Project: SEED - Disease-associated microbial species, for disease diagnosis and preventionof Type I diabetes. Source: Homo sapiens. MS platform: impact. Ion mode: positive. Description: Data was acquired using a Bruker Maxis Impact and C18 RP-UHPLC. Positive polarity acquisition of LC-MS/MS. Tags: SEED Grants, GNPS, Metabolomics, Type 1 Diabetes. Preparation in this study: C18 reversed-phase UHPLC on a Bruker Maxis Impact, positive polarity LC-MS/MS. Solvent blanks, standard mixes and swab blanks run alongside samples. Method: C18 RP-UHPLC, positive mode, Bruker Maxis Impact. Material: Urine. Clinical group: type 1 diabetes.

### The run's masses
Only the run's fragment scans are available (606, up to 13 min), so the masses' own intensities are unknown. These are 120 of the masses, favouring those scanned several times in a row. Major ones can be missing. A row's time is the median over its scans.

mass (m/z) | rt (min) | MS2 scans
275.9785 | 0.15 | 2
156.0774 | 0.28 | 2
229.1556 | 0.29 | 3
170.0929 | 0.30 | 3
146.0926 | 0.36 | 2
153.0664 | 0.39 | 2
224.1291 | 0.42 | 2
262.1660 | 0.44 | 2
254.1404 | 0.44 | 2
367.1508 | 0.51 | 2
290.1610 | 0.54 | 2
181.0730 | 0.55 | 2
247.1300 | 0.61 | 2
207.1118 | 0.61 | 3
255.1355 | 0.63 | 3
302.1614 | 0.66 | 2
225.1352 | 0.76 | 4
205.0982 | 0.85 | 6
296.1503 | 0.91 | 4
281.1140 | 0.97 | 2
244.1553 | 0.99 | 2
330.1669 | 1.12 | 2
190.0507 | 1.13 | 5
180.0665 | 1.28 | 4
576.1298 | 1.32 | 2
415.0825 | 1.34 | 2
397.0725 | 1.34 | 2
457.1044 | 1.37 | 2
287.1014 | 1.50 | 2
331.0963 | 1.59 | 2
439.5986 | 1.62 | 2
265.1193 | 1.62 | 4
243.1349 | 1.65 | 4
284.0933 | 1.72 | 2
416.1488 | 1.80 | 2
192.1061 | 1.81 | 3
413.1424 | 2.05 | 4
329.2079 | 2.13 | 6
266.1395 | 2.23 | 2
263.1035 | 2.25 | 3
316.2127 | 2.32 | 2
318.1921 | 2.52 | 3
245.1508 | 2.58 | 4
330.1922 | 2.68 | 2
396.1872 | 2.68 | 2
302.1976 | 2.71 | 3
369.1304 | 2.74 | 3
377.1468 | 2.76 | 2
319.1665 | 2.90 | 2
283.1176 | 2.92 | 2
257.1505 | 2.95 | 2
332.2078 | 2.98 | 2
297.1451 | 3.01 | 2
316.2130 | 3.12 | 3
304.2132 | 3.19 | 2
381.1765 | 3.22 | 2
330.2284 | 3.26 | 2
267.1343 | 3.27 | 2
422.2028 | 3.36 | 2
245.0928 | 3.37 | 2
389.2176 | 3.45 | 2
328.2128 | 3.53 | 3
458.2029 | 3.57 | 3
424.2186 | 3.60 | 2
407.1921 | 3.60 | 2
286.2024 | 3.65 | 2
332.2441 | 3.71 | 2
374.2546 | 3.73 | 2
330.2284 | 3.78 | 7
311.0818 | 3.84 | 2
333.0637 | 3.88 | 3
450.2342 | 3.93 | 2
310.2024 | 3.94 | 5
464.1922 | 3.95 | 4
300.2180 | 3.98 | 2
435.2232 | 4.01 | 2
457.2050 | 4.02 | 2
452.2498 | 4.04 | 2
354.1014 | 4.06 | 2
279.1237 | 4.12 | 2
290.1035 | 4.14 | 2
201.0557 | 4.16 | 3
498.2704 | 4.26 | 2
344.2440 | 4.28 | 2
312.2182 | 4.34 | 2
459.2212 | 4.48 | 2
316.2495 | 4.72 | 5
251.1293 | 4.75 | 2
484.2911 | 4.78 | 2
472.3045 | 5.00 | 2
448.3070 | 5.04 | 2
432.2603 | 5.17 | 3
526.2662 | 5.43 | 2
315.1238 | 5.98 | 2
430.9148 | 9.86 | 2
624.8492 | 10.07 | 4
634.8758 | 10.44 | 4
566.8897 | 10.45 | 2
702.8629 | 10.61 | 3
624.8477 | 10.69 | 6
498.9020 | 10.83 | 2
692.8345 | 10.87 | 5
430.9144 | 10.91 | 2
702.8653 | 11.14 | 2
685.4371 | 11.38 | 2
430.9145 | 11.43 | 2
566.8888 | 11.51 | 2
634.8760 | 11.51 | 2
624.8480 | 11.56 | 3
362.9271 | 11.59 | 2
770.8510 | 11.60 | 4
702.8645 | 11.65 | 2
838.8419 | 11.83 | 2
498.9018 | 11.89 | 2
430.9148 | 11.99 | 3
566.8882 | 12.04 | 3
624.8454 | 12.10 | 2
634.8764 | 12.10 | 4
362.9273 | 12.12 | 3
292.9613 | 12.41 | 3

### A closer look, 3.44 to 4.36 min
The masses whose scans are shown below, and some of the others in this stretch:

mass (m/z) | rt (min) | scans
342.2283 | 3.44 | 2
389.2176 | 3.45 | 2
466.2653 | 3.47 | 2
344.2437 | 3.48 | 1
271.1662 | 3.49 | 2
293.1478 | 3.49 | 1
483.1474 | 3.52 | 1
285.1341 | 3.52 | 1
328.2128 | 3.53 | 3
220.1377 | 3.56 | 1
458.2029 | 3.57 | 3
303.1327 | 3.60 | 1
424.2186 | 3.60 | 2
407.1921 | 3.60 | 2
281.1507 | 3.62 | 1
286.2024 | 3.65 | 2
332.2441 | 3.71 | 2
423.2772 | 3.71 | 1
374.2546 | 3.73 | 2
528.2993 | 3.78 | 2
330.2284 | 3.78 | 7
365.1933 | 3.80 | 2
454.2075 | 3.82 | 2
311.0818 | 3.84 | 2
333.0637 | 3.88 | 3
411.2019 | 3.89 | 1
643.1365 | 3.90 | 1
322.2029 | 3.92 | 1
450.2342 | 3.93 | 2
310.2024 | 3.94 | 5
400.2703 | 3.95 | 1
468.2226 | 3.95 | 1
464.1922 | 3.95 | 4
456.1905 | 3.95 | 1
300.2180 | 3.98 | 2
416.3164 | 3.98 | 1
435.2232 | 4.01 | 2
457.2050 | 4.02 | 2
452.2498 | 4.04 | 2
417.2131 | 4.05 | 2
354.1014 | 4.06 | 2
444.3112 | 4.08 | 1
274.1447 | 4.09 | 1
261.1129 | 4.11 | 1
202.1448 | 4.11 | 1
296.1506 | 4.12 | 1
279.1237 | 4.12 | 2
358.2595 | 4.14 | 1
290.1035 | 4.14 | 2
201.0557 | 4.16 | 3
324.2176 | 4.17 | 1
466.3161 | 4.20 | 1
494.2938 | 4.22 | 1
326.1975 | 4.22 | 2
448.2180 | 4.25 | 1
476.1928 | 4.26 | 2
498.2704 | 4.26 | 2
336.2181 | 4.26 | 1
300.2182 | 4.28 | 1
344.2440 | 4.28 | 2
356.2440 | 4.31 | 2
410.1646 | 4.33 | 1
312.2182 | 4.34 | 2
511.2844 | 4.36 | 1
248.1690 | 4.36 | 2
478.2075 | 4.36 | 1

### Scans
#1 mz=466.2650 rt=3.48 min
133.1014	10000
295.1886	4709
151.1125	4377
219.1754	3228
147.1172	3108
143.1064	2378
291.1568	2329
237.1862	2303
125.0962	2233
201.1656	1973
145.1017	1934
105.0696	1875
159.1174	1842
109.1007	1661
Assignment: Likely formula C21H36O10 ([M+NH4]+, ion C21H40NO10+).
Peak assignments: 105.0696 = C8H9+ | 109.1007 = C8H13+ | 125.0962 = C8H13O+ | 133.1014 = C10H13+ | 143.1064 = C8H15O2+ | 145.1017 = C11H13+ | 147.1172 = C11H15+ | 151.1125 = C10H15O+ | 159.1174 = C12H15+ | 219.1754 = C15H23O+ | 237.1862 = C15H25O2+

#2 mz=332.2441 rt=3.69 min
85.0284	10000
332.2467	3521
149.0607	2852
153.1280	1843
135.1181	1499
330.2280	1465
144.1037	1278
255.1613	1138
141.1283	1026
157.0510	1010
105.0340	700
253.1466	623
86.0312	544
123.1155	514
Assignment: Ion formula C17H34NO5+; adduct and structure open.
Peak assignments: 85.0284 = C4H5O2+ | 105.0340 = C7H5O+ | 141.1283 = C9H17O+ (loss of C8H17NO4) | 149.0607 = C9H9O2+ | 153.1280 = C10H17O+ (loss of C7H17NO4) | 332.2467 = precursor

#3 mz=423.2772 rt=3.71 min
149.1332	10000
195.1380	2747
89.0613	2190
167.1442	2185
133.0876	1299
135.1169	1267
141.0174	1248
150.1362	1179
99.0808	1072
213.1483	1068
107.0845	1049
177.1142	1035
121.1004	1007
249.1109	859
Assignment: Low-mass fragments fit 149.1332 C11H17+, 135.1169 C10H15+, 99.0808 C6H11O+.

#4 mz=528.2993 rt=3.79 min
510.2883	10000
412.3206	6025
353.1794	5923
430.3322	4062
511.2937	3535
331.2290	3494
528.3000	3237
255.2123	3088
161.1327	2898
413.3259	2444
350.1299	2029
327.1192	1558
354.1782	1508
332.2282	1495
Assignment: Likely formula C27H45NO7S ([M+H]+, ion C27H46NO7S+). A better scan would help confirm this.
Peak assignments: 161.1327 = C12H17+ | 255.2123 = C19H27+ | 331.2290 = C18H35O3S+ (loss of C9H11NO4) | 353.1794 = C19H29O4S+ (loss of C8H17NO3) | 430.3322 = C27H44NO3+ (loss of H2O4S) | 510.2883 = C27H44NO6S+ (loss of H2O) | 528.3000 = precursor

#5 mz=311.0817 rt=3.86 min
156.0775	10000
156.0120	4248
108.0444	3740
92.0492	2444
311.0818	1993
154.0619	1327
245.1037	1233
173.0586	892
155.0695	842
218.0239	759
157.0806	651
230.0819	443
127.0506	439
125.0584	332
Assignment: [M+H]+ of C12H14N4O4S, probably Sulfadimethoxine, COc1cc(NS(=O)(=O)c2ccc(N)cc2)nc(OC)n1.
Peak assignments: 92.0492 = C6H6N+ | 108.0444 = C6H6NO+ | 127.0506 = C5H7N2O2+ (loss of C7H8N2O2S) | 154.0619 = C6H8N3O2+ (loss of C6H7NO2S) | 155.0695 = C8H11O3+ (loss of C4H4N4OS) | 156.0120 = C6H6NO2S+ (loss of C6H9N3O2) | 156.0775 = C6H10N3O2+ (loss of C6H5NO2S) | 218.0239 = C6H8N3O4S+ (loss of C6H7N) | 245.1037 = C12H13N4O2+ (loss of H2O2S) | 311.0818 = precursor
Structure candidates for C12H14N4O4S [M+H]+, most likely first: 79% Sulfadimethoxine, COc1cc(NS(=O)(=O)c2ccc(N)cc2)nc(OC)n1 | 9% sulphamoprine, COc1cc(OC)nc(NS(=O)(=O)c2ccc(N)cc2)n1 | 5% Sulfadoxine, COc1ncnc(NS(=O)(=O)c2ccc(N)cc2)c1OC | 7% not listed

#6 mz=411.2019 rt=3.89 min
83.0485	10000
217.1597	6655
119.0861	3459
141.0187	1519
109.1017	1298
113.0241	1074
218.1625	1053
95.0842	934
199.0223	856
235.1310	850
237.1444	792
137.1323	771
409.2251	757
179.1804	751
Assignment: Best ion formula, uncertain: C21H31O8+.
Peak assignments: 83.0485 = C5H7O+ | 109.1017 = C8H13+ | 113.0241 = C5H5O3+ | 119.0861 = C9H11+ | 137.1323 = C10H17+ | 141.0187 = C6H5O4+ | 179.1804 = C13H23+ | 217.1597 = C15H21O+ (loss of C6H10O7)

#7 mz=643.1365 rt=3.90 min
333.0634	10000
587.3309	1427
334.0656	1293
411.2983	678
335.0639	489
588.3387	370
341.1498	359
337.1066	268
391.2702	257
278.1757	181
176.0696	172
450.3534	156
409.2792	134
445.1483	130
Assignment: Appears at about the same time as scan 5, and together they fit one molecule, C12H14N4O4S, as [M+H]+ there and [2M+Na]+ here. That would make the ion C24H28N8NaO8S2+.

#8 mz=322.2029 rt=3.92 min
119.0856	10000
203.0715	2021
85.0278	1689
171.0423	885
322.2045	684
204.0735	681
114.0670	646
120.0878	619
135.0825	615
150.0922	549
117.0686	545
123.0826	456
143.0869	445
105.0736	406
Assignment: Best ion formula, uncertain: C18H28NO4+.
Peak assignments: 85.0278 = C4H5O2+ | 119.0856 = C9H11+ | 150.0922 = C9H12NO+ (loss of C9H16O3) | 322.2045 = precursor

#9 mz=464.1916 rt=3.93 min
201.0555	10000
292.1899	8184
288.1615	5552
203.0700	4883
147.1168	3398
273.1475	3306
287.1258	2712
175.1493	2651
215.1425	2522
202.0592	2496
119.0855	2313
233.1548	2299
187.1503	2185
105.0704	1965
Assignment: Likely formula C23H29NO9 ([M+H]+, ion C23H30NO9+). A better scan would help confirm this.
Peak assignments: 105.0704 = C8H9+ | 119.0855 = C9H11+ | 147.1168 = C11H15+ | 175.1493 = C13H19+ | 201.0555 = C12H9O3+ | 203.0700 = C12H11O3+ | 215.1425 = C15H19O+ | 233.1548 = C15H21O2+ | 273.1475 = C17H21O3+ (loss of C6H9NO6) | 292.1899 = C17H26NO3+ (loss of C6H4O6)
Structure candidates for C23H29NO9 [M+H]+, most likely first: 16% COc1cc(C=CC=CC(=O)N2CCCCC2)ccc1OC1OC(C(=O)O)C(O)C(O)C1O (in silico) | 84% not listed

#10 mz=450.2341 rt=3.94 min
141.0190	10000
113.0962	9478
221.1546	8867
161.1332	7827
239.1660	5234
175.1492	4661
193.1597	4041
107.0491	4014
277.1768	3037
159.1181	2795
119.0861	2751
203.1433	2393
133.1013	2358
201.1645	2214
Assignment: Ion formula C20H36NO10+; adduct and structure open.
Peak assignments: 107.0491 = C7H7O+ | 113.0962 = C7H13O+ | 119.0861 = C9H11+ | 133.1013 = C10H13+ | 141.0190 = C6H5O4+ | 161.1332 = C12H17+ | 175.1492 = C13H19+ | 193.1597 = C13H21O+ | 201.1645 = C15H21+ | 203.1433 = C14H19O+ | 221.1546 = C14H21O2+ | 239.1660 = C17H21N+•

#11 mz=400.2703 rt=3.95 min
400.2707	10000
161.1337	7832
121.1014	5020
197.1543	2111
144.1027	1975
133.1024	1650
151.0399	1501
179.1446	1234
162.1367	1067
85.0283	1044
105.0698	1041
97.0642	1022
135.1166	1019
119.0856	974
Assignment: Ion formula C21H38NO6+; adduct and structure open.
Peak assignments: 85.0283 = C4H5O2+ | 97.0642 = C6H9O+ | 105.0698 = C8H9+ | 119.0856 = C9H11+ | 121.1014 = C9H13+ | 135.1166 = C10H15+ | 144.1027 = C7H14NO2+ | 151.0399 = C8H7O3+ | 197.1543 = C12H21O2+ | 400.2707 = precursor

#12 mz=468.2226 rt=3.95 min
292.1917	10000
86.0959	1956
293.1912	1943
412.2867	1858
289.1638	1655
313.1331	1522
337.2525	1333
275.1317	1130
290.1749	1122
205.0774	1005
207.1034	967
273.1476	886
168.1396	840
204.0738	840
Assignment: Likely formula C23H33NO9 ([M+H]+, ion C23H34NO9+).
Peak assignments: 86.0959 = C5H12N+ | 273.1476 = C17H21O3+ (loss of C6H13NO6) | 289.1638 = C14H25O6+ (loss of C9H9NO3) | 290.1749 = C17H24NO3+ (loss of C6H10O6) | 292.1917 = C17H26NO3+ (loss of C6H8O6) | 293.1912 = C21H25O+
Structure candidates for C23H33NO9 [M+H]+, most likely first: 21% COc1cc(CCCCC(=O)N2CCCCC2)ccc1OC1OC(C(=O)O)C(O)C(O)C1O (in silico) | 79% not listed

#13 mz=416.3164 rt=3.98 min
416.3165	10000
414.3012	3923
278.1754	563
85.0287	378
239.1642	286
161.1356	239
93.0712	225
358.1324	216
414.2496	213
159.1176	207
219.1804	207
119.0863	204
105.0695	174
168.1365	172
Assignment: Best ion formula, uncertain: C26H42NO3+.

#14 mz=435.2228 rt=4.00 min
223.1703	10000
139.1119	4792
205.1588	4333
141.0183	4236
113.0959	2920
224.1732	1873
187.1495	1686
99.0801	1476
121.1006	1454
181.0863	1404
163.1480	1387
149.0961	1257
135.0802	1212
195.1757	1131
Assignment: Likely formula C20H34O10 ([M+H]+, ion C20H35O10+).
Peak assignments: 99.0801 = C6H11O+ | 113.0959 = C7H13O+ | 121.1006 = C9H13+ | 135.0802 = C9H11O+ | 139.1119 = C9H15O+ | 141.0183 = C6H5O4+ | 149.0961 = C10H13O+ | 163.1480 = C12H19+ | 181.0863 = C10H13O3+ | 205.1588 = C14H21O+ | 223.1703 = C14H23O2+

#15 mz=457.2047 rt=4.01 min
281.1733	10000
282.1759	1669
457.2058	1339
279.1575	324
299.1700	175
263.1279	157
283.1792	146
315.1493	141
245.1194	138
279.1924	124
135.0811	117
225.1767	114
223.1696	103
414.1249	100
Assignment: Elutes with scan 14, and together they fit one molecule, C20H34O10, as [M+H]+ there and [M+Na]+ here. That would make the ion C20H34NaO10+.
Peak assignments: 281.1733 = C14H26NaO4+ (loss of C6H8O6) | 457.2058 = precursor

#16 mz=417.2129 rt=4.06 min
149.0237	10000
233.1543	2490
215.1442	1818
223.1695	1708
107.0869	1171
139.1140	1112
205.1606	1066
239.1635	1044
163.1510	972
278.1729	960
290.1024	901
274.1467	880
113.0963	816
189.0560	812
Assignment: Ion formula C20H33O9+; adduct and structure open. Another ion of the same compound would help confirm this.
Peak assignments: 113.0963 = C7H13O+ | 149.0237 = C8H5O3+ | 215.1442 = C15H19O+ | 223.1695 = C14H23O2+ (loss of C6H10O7) | 233.1543 = C15H21O2+ (loss of C5H12O7) | 239.1635 = C14H23O3+ (loss of C6H10O6)

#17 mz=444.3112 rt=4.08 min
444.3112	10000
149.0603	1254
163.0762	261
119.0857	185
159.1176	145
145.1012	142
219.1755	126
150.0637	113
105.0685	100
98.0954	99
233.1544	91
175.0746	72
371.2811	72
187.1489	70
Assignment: Best ion formula, uncertain: C27H42NO4+. A better scan would help confirm this.
Peak assignments: 119.0857 = C9H11+ | 145.1012 = C11H13+ | 149.0603 = C9H9O2+ | 159.1176 = C12H15+ | 163.0762 = C10H11O2+ | 175.0746 = C11H11O2+ | 187.1489 = C14H19+ | 219.1755 = C15H23O+ | 233.1544 = C15H21O2+ | 444.3112 = precursor

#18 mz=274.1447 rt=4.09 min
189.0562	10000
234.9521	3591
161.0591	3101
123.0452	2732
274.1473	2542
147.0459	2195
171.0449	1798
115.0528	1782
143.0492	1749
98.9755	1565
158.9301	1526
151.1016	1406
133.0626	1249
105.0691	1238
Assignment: Best ion formula, uncertain: C16H20NO3+. A better scan would help confirm this.

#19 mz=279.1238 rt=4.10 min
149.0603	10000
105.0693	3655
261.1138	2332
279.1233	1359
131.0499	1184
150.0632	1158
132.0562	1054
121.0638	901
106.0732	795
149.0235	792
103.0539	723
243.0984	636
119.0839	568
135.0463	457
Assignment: Likely formula C15H18O5 ([M+H]+, ion C15H19O5+).
Peak assignments: 103.0539 = C8H7+ (loss of C7H12O5) | 105.0693 = C8H9+ (loss of C7H10O5) | 131.0499 = C9H7O+ (loss of C6H12O4) | 132.0562 = C9H8O+• | 149.0235 = C8H5O3+ (loss of C7H14O2) | 149.0603 = C9H9O2+ (loss of C6H10O3) | 261.1138 = C15H17O4+ (loss of H2O) | 279.1233 = precursor
Structure candidates for C15H18O5 [M+H]+, most likely first: 15% CC(CC(=O)CC(C)c1ccc(C(=O)O)cc1)C(=O)O (in silico) | 85% not listed

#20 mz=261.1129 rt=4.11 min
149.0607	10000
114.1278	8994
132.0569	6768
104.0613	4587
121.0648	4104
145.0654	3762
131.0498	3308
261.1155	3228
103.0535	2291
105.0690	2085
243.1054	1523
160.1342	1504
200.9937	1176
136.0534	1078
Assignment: Appears at about the same time as scan 19, and together they fit one molecule, C15H18O5, as [M+H]+ there and [M+H-H2O]+ here. The ion is then C15H17O4+.
Peak assignments: 103.0535 = C8H7+ (loss of C7H10O4) | 104.0613 = C8H8+• | 105.0690 = C8H9+ (loss of C7H8O4) | 121.0648 = C8H9O+ (loss of C7H8O3) | 131.0498 = C9H7O+ (loss of C6H10O3) | 132.0569 = C9H8O+• | 145.0654 = C10H9O+ (loss of C5H8O3) | 149.0607 = C9H9O2+ (loss of C6H8O2) | 261.1155 = precursor

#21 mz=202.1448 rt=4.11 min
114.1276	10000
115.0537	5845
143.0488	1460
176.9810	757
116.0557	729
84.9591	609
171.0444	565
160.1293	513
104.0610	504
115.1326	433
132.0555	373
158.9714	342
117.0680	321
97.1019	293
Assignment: [M+H]+ of C10H19NO3, probably N-Acetylaminooctanoic acid, CCCCCCC(NC(C)=O)C(=O)O.
Peak assignments: 114.1276 = C7H16N+ (loss of C3H4O3)
Structure candidates for C10H19NO3 [M+H]+, most likely first: 72% N-Acetylaminooctanoic acid, CCCCCCC(NC(C)=O)C(=O)O | 28% not listed

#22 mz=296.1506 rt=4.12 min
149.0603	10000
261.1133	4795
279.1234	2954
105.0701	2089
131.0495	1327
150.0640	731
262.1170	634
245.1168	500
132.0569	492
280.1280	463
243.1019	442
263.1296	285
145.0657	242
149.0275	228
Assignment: Appears at about the same time as scan 19, and together they fit one molecule, C15H18O5, as [M+H]+ there and [M+NH4]+ here. That would make the ion C15H22NO5+.
Peak assignments: 105.0701 = C8H9+ (loss of C7H13NO5) | 131.0495 = C9H7O+ (loss of C6H15NO4) | 149.0603 = C9H9O2+ (loss of C6H13NO3) | 243.1019 = C15H15O3+ (loss of 2 H2O + NH3) | 261.1133 = C15H17O4+ (loss of H2O + NH3) | 279.1234 = C15H19O5+ (loss of NH3)
Structure candidates for C15H18O5 [M+NH4]+, most likely first: 12% CC(CC(=O)CC(C)c1ccc(C(=O)O)cc1)C(=O)O (in silico) | 88% not listed

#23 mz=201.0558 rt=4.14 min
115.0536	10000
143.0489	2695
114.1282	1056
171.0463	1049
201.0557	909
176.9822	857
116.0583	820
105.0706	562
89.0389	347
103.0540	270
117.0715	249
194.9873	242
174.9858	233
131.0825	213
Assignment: Ion formula C12H9O3+; adduct and structure open. A better scan would help confirm this.
Peak assignments: 115.0536 = C9H7+ (loss of C3H2O3) | 143.0489 = C10H7O+ (loss of C2H2O2) | 201.0557 = precursor

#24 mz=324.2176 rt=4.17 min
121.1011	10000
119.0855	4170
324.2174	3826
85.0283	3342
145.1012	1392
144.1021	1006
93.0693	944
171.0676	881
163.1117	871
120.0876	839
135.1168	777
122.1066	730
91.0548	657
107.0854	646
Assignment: Likely formula C18H29NO4 ([M+H]+, ion C18H30NO4+).
Peak assignments: 85.0283 = C4H5O2+ | 91.0548 = C7H7+ | 93.0693 = C7H9+ | 107.0854 = C8H11+ | 119.0855 = C9H11+ | 121.1011 = C9H13+ | 135.1168 = C10H15+ (loss of C8H15NO4) | 144.1021 = C7H14NO2+ (loss of C11H16O2) | 145.1012 = C11H13+ (loss of C7H17NO4) | 163.1117 = C11H15O+ (loss of C7H15NO3) | 324.2174 = precursor

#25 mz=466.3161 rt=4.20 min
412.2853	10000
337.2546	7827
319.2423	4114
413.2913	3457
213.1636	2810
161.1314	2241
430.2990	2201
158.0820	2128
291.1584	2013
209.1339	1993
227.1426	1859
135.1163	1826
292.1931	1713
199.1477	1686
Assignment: [M+H]+ of C26H43NO6, probably glycocholic acid, CC(CCC(=O)NCC(=O)O)C1CCC2C3C(O)CC4CC(O)CCC4(C)C3CC(O)C12C.
Peak assignments: 135.1163 = C10H15+ | 158.0820 = C7H12NO3+ | 199.1477 = C15H19+ | 213.1636 = C16H21+ | 227.1426 = C16H19O+ | 291.1584 = C17H23O4+ (loss of C9H21NO2) | 319.2423 = C24H31+ | 337.2546 = C24H33O+ | 412.2853 = C26H38NO3+ (loss of 3 H2O)
Structure candidates for C26H43NO6 [M+H]+, most likely first: 82% glycocholic acid, CC(CCC(=O)NCC(=O)O)C1CCC2C3C(O)CC4CC(O)CCC4(C)C3CC(O)C12C | 18% not listed

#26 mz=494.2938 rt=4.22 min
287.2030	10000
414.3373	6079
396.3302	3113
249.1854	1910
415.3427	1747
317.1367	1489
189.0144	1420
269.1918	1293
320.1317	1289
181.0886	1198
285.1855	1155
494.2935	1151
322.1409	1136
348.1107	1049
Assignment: Likely formula C27H43NO5S ([M+H]+, ion C27H44NO5S+). A better scan would help confirm this.
Peak assignments: 249.1854 = C16H25O2+ | 285.1855 = C19H25O2+ | 287.2030 = C16H31O2S+ | 320.1317 = C17H22NO3S+ (loss of C10H22O2) | 414.3373 = C27H44NO2+ (loss of SO3) | 494.2935 = precursor

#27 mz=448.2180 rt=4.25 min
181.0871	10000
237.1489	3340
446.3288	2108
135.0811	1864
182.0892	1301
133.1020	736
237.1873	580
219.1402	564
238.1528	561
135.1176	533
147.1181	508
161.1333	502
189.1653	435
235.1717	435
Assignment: Low-mass fragments fit 161.1333 C12H17+, 135.1176 C10H15+, 135.0811 C9H11O+, 133.1020 C10H13+.

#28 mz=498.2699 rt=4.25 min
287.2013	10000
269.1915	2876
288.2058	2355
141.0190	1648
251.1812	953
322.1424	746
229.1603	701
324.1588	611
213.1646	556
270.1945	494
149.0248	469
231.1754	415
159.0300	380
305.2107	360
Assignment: Likely formula C25H36O9 ([M+NH4]+, ion C25H40NO9+).
Peak assignments: 141.0190 = C6H5O4+ | 213.1646 = C16H21+ | 231.1754 = C16H23O+ | 269.1915 = C19H25O+ | 287.2013 = C19H27O2+
Structure candidates for C25H36O9 [M+NH4]+, most likely first: 14% 11-Oxo-androsterone glucuronide, CC12CC(=O)C3C(CCC4CC(OC5OC(C(=O)O)C(O)C(O)C5O)CCC43C)C1CCC2=O | 86% not listed

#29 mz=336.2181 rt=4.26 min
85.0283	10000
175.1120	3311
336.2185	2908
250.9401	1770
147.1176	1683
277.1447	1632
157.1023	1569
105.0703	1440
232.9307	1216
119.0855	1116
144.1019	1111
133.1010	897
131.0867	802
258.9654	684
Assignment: Likely formula C19H29NO4 ([M+H]+, ion C19H30NO4+).
Peak assignments: 85.0283 = C4H5O2+ | 105.0703 = C8H9+ | 119.0855 = C9H11+ | 133.1010 = C10H13+ | 144.1019 = C7H14NO2+ (loss of C12H16O2) | 147.1176 = C11H15+ (loss of C8H15NO4) | 157.1023 = C12H13+ (loss of C7H17NO4) | 175.1120 = C12H15O+ (loss of C7H15NO3) | 277.1447 = C16H21O4+ (loss of C3H9N) | 336.2185 = precursor

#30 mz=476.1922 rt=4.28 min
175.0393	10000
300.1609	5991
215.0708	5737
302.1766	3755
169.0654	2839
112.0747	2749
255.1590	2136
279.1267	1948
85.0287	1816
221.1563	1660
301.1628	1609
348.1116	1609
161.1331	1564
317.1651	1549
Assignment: Low-mass fragments fit 161.1331 C12H17+, 85.0287 C4H5O2+.

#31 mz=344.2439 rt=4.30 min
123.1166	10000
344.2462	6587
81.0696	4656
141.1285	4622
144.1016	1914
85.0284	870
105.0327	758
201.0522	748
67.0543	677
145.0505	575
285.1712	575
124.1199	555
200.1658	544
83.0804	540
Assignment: Low-mass fragments fit 123.1166 C9H15+, 85.0284 C4H5O2+, 81.0696 C6H9+, 67.0543 C5H7+.

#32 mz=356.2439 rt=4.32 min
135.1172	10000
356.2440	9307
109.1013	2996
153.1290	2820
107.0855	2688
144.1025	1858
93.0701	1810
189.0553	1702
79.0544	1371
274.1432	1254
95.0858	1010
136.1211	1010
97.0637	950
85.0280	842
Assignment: Ion formula C19H34NO5+; adduct and structure open.
Peak assignments: 79.0544 = C6H7+ | 85.0280 = C4H5O2+ | 93.0701 = C7H9+ | 95.0858 = C7H11+ | 107.0855 = C8H11+ | 109.1013 = C8H13+ | 135.1172 = C10H15+ | 144.1025 = C7H14NO2+ | 189.0553 = C11H9O3+ | 356.2440 = precursor

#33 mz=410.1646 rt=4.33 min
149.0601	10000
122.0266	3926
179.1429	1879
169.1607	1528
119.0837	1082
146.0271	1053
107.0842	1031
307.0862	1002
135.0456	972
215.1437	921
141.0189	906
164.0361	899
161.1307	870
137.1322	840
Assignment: Low-mass fragments fit 141.0189 C6H5O4+, 137.1322 C10H17+.

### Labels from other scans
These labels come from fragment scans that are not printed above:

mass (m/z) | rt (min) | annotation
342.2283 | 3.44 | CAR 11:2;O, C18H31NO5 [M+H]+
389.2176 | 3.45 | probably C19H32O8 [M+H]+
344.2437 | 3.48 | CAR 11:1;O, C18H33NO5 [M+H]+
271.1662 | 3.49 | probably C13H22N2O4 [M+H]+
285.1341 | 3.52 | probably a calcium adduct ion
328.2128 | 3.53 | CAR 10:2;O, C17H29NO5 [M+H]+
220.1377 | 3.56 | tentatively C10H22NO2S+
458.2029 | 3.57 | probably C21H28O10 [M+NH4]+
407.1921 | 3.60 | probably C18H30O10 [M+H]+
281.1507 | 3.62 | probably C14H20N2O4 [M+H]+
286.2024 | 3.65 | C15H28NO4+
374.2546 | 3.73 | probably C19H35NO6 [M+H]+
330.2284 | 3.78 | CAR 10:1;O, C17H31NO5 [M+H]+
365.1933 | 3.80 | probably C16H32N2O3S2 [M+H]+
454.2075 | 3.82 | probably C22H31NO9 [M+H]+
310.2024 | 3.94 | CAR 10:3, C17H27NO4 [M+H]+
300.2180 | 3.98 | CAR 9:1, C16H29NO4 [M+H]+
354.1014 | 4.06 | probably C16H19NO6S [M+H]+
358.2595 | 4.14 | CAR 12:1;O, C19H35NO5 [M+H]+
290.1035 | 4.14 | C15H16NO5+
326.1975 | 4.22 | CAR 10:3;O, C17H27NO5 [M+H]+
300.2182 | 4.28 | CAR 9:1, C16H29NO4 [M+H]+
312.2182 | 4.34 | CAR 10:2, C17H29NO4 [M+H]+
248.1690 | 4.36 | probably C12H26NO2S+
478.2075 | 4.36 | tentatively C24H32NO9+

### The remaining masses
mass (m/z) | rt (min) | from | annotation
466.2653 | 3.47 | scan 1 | probably C21H36O10 [M+NH4]+
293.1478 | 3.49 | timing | probably [M+Na]+ of the molecule that gives 271.1662 (C13H22N2O4)
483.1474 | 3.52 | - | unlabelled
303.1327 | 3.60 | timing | probably [M+Na]+ of the molecule that gives 281.1507 (C14H20N2O4)
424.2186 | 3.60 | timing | probably [M+NH4]+ of the molecule that gives 407.1921 (C18H30O10)
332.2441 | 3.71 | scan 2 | C17H34NO5+
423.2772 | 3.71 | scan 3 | unlabelled
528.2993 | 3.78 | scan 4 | probably C27H45NO7S [M+H]+
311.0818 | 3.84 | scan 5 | likely Sulfadimethoxine, C12H14N4O4S [M+H]+, often an added standard
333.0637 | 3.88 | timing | probably [M+Na]+ of the molecule that gives 311.0818 (likely Sulfadimethoxine), often an added standard
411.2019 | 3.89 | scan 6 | tentatively C21H31O8+
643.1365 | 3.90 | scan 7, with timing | probably [2M+Na]+ of the molecule that gives 311.0818 (likely Sulfadimethoxine), often an added standard
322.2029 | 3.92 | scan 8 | tentatively C18H28NO4+
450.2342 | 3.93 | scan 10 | C20H36NO10+
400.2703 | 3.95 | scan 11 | C21H38NO6+
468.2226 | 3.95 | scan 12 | probably C23H33NO9 [M+H]+
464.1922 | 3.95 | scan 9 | probably C23H29NO9 [M+H]+
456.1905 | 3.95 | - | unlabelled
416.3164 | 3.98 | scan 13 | tentatively C26H42NO3+
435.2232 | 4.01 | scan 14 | probably C20H34O10 [M+H]+
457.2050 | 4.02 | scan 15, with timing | probably [M+Na]+ of the molecule that gives 435.2232 (C20H34O10)
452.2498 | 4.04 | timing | probably [M+NH4]+ of the molecule that gives 435.2232 (C20H34O10)
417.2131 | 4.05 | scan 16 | probably C20H33O9+
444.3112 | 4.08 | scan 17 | tentatively C27H42NO4+
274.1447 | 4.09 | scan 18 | tentatively C16H20NO3+
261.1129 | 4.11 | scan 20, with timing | probably [M+H-H2O]+ of the molecule that gives 279.1237 (C15H18O5)
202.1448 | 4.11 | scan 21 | likely N-Acetylaminooctanoic acid, C10H19NO3 [M+H]+
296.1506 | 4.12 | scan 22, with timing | probably [M+NH4]+ of the molecule that gives 279.1237 (C15H18O5)
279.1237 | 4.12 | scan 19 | probably C15H18O5 [M+H]+
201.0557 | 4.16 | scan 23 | probably C12H9O3+
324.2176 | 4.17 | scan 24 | probably C18H29NO4 [M+H]+
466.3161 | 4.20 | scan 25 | likely glycocholic acid, C26H43NO6 [M+H]+
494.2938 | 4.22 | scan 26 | probably C27H43NO5S [M+H]+
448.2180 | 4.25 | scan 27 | unlabelled
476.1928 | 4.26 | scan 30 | unlabelled
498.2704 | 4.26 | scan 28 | probably C25H36O9 [M+NH4]+
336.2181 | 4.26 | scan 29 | probably C19H29NO4 [M+H]+
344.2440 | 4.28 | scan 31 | unlabelled
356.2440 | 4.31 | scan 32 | C19H34NO5+
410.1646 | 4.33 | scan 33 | unlabelled
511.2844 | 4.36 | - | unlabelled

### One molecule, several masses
- At 3.49 min, 2 masses probably come from one molecule, C13H22N2O4: 271.1662 [M+H]+ and 293.1478 [M+Na]+.
- At 3.60 min, 2 masses probably come from one molecule, C18H30O10: 407.1921 [M+H]+ and 424.2186 [M+NH4]+.
- At 3.62 min, 2 masses probably come from one molecule, C14H20N2O4: 281.1507 [M+H]+ and 303.1327 [M+Na]+.
- At 3.84 min, 3 masses probably come from one molecule, likely Sulfadimethoxine (C12H14N4O4S), often an added standard: 311.0818 [M+H]+, 333.0637 [M+Na]+ and 643.1365 [2M+Na]+.
- At 4.01 min, 3 masses probably come from one molecule, C20H34O10: 435.2232 [M+H]+, 457.2050 [M+Na]+ and 452.2498 [M+NH4]+.
- At 4.12 min, 3 masses probably come from one molecule, C15H18O5: 279.1237 [M+H]+, 296.1506 [M+NH4]+ and 261.1129 [M+H-H2O]+.